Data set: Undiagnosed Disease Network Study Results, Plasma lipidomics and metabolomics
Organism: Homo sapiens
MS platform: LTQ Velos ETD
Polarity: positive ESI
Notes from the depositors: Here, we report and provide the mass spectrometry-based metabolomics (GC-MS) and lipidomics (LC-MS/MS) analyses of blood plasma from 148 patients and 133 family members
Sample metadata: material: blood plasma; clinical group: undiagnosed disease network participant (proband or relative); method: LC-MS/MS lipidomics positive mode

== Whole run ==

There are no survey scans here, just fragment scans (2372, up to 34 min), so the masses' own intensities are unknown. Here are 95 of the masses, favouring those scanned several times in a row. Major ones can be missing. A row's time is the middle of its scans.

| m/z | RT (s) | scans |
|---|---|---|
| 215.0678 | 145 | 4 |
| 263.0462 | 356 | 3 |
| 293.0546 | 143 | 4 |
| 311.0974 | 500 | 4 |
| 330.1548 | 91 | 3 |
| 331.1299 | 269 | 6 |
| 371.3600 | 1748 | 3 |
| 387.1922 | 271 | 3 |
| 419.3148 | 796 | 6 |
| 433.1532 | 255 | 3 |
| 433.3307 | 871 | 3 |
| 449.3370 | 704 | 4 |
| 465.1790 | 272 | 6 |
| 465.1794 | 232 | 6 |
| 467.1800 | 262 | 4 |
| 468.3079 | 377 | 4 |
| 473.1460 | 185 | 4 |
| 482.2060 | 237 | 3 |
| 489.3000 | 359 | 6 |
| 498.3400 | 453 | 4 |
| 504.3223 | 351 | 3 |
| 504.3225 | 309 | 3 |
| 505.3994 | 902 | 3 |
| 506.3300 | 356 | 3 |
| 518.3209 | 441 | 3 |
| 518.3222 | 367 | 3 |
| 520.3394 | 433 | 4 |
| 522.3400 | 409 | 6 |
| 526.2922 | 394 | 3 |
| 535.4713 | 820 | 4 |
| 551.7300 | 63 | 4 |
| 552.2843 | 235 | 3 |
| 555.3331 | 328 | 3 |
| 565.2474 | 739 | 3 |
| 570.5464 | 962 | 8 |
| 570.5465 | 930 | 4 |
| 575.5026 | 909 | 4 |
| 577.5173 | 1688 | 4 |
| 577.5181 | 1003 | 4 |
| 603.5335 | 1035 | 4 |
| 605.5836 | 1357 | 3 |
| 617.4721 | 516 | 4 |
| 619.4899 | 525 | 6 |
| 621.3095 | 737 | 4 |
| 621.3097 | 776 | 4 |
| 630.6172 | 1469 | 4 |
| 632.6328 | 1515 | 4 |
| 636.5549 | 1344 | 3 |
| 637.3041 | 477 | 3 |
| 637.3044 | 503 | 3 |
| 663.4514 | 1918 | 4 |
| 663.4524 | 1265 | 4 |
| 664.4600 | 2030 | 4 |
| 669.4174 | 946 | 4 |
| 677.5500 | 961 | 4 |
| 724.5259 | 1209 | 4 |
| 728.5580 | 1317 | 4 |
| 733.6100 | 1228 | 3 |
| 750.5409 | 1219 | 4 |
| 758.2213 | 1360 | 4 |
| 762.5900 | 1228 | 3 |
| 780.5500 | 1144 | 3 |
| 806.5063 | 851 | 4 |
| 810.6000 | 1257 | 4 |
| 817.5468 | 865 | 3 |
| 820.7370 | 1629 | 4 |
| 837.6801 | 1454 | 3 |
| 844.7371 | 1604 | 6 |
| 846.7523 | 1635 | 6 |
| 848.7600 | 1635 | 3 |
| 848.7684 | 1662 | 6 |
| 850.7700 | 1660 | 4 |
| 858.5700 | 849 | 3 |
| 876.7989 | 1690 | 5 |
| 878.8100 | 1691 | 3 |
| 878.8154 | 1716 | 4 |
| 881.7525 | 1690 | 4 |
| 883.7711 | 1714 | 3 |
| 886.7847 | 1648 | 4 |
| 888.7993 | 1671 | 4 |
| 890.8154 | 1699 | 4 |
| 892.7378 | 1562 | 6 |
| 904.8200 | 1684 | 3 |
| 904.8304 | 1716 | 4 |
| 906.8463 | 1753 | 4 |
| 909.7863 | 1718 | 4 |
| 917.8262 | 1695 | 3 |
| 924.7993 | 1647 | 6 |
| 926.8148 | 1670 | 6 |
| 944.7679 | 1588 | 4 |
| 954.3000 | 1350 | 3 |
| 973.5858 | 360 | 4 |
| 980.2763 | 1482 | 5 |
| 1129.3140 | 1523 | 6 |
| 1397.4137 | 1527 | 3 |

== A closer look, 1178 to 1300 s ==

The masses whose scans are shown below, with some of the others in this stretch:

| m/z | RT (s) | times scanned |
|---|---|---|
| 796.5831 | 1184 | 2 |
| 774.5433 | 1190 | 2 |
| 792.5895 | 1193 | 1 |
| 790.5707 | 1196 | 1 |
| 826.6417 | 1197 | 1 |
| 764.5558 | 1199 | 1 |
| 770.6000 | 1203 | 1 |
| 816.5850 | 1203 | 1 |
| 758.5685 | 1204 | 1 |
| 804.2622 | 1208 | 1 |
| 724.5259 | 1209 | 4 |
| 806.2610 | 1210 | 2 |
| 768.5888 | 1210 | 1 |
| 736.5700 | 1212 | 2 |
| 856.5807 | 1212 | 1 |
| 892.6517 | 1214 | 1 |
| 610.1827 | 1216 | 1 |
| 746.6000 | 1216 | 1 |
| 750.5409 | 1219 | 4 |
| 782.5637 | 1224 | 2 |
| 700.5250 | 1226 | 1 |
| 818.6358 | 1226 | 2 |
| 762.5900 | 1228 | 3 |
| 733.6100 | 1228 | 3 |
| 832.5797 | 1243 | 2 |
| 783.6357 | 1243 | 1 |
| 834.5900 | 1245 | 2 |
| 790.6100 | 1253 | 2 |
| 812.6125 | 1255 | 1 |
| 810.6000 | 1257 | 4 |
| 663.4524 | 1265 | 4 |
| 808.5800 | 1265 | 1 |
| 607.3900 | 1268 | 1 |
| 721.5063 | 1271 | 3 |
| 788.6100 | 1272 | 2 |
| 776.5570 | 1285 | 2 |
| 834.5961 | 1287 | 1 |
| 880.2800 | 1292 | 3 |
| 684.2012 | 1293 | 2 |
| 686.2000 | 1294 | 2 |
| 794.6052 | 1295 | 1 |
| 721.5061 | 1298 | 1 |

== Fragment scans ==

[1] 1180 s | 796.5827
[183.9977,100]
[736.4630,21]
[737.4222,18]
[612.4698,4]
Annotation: Tentative composition C45H83NO8P+. This scan alone may not settle the call. Much of the strong signal is not assigned to this ion.

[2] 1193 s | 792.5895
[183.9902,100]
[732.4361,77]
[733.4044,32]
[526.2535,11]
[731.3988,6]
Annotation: Tentative composition C46H83NO7P+. This scan alone may not settle the call. Much of the strong signal is not assigned to this ion.

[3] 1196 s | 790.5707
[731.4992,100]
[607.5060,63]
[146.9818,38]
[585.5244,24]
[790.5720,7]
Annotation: Ion C44H82NNaO7P+, likely [M+Na]+ of C44H82NO7P; structure open. Class: Glycerophospholipids.
Assigned peaks:
- 790.5720: C44H82NNaO7P+ precursor
- 731.4992: C41H73NaO7P+ (C3H9N lost)
- 585.5244: C39H69O3+
- 146.9818: C2H5NaO4P+

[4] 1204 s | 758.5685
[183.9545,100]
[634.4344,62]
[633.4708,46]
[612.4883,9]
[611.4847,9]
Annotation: Tentative composition C42H81NO8P+.

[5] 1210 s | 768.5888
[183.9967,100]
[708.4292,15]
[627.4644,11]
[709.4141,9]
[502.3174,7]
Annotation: Tentative composition C44H83NO7P+. Much of the strong signal is not assigned to this ion.

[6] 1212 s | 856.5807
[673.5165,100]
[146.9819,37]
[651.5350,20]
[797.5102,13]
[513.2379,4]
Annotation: A weak lead: PC 40:6, C48H84NO8P, [M+Na]+.
Assigned peaks:
- 797.5102: C45H75NaO8P+ (C3H9N lost)
- 651.5350: C43H71O4+
- 513.2379: C27H39NaO6P+
- 146.9819: C2H5NaO4P+

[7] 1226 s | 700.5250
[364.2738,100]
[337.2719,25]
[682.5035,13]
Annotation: Ion formula C39H75NO7P+; adduct and structure open. Class: Glycerophospholipids. This scan alone may not settle the call.

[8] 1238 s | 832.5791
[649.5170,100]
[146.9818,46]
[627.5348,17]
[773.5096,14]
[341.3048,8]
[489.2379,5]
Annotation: A weak lead: PC 38:4, C46H84NO8P, [M+Na]+.
Assigned peaks:
- 773.5096: C43H75NaO8P+ (C3H9N lost)
- 627.5348: C41H71O4+
- 489.2379: C25H39NaO6P+
- 341.3048: C21H41O3+
- 146.9818: C2H5NaO4P+

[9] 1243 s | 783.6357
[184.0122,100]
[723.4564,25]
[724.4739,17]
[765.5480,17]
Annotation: Tentative composition C45H88N2O6P+. This scan alone may not settle the call.

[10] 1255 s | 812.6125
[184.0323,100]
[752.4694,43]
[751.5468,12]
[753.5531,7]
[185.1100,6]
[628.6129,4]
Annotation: Ion formula C46H87NO8P+; adduct and structure open. This scan alone may not settle the call.

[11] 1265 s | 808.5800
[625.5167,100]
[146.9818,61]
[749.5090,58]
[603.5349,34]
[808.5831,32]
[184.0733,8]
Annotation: Tentative composition C44H84NNaO8P+. Class: Glycerophospholipids.
Assigned peaks:
- 808.5831: C44H84NNaO8P+ precursor
- 749.5090: C41H75NaO8P+ (C3H9N lost)
- 603.5349: C39H71O4+
- 146.9818: C2H5NaO4P+

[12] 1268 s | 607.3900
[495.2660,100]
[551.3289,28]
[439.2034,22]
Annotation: Ion C38H56O4P+, likely [M+H]+ of C38H55O4P; structure open. Class: Organic phosphoric acids and derivatives.
Chance of each structure for C38H55O4P [M+H]+:
- CC(C)(C)c1ccc(OP(=O)(Oc2ccc(C(C)(C)C)cc2C(C)(C)C)Oc2ccc(C(C)(C)C)cc2C(C)(C)C)cc1 (in silico), p=0.16
- (2-tert-butylphenyl) bis(2,4-ditert-butylphenyl) phosphate, CC(C)(C)c1ccc(OP(=O)(Oc2ccccc2C(C)(C)C)Oc2ccc(C(C)(C)C)cc2C(C)(C)C)c(C(C)(C)C)c1, p=0.04
- none of these, p=0.80
Assigned peaks:
- 551.3289: C34H48O4P+ (C4H8 lost)
- 495.2660: C30H40O4P+ (C8H16 lost)
- 439.2034: C26H32O4P+ (C12H24 lost)

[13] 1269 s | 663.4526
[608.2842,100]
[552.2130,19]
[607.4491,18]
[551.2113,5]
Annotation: Ion formula C42H64O4P+; adduct and structure open. This scan alone may not settle the call. Much of the strong signal is not assigned to this ion.

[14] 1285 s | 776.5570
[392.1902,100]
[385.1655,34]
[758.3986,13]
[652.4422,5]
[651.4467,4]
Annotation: Ion formula C45H79NO7P+; adduct and structure open. Class: Glycerophospholipids. This scan alone may not settle the call.

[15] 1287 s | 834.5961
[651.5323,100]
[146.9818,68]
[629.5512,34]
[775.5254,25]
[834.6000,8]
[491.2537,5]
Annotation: Tentative composition C46H86NNaO8P+. Class: Glycerophospholipids.
Assigned peaks:
- 834.6000: C46H86NNaO8P+ precursor
- 775.5254: C43H77NaO8P+ (C3H9N lost)
- 629.5512: C41H73O4+
- 491.2537: C25H41NaO6P+
- 146.9818: C2H5NaO4P+

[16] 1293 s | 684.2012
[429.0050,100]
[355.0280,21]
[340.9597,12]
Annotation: Likely siloxane background ion. This scan alone may not settle the call.

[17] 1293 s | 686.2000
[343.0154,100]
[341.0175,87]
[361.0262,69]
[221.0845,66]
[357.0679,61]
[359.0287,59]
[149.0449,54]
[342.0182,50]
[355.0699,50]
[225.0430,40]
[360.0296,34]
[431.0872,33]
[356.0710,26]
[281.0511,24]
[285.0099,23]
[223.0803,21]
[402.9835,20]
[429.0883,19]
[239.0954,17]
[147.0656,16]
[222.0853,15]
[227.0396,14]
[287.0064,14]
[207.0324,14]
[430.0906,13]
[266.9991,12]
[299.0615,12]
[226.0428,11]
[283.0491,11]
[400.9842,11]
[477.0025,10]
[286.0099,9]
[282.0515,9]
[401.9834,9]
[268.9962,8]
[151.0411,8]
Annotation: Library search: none. Formula: undetermined. Small ions: 149.0449 C5H9O5+, 147.0656 C6H11O4+.

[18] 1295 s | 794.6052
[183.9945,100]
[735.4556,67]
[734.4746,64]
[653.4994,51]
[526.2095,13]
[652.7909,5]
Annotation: Tentative composition C46H85NO7P+. This scan alone may not settle the call. Much of the strong signal is not assigned to this ion.

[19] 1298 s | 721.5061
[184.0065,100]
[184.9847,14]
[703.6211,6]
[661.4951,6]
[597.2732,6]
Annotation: Tentative composition C38H73O12+. This scan alone may not settle the call. Much of the strong signal is not assigned to this ion.

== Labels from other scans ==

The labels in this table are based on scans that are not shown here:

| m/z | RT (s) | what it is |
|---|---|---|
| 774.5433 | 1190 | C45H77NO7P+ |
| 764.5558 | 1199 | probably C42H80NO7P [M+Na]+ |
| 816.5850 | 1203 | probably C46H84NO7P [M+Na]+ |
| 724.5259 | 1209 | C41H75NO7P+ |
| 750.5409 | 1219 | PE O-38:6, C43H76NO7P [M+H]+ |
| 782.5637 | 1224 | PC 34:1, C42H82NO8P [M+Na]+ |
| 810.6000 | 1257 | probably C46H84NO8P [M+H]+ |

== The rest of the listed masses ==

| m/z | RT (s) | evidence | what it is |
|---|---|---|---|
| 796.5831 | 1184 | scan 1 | tentatively C45H83NO8P+ (the spectrum may be mixed) |
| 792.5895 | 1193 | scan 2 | tentatively C46H83NO7P+ (the spectrum may be mixed) |
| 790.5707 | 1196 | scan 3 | probably C44H82NO7P [M+Na]+ |
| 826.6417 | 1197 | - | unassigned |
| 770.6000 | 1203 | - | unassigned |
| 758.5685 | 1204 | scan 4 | tentatively C42H81NO8P+ |
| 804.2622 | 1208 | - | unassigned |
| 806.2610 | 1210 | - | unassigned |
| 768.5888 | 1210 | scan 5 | tentatively C44H83NO7P+ (the spectrum may be mixed) |
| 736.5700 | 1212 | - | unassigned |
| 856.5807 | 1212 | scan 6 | tentatively PC 40:6, C48H84NO8P [M+Na]+ |
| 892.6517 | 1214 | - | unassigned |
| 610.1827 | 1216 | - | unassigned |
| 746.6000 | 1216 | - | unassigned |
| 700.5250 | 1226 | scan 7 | probably C39H75NO7P+ |
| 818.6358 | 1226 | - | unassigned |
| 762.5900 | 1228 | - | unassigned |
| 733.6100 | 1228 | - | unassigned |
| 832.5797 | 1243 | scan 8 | tentatively PC 38:4, C46H84NO8P [M+Na]+ |
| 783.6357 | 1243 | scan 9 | tentatively C45H88N2O6P+ |
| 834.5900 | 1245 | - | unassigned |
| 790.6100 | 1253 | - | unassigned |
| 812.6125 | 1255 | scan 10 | probably C46H87NO8P+ |
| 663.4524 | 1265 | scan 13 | probably C42H64O4P+ (the spectrum may be mixed) |
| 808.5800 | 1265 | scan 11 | tentatively C44H84NNaO8P+ |
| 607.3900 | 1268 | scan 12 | probably C38H55O4P [M+H]+ |
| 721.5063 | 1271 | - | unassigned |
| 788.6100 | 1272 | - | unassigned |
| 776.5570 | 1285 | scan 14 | probably C45H79NO7P+ |
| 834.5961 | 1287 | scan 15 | tentatively C46H86NNaO8P+ |
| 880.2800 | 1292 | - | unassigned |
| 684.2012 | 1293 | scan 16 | probably a siloxane background ion |
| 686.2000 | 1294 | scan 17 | unassigned |
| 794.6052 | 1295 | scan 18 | tentatively C46H85NO7P+ (the spectrum may be mixed) |
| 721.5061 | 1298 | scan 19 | tentatively C38H73O12+ (the spectrum may be mixed) |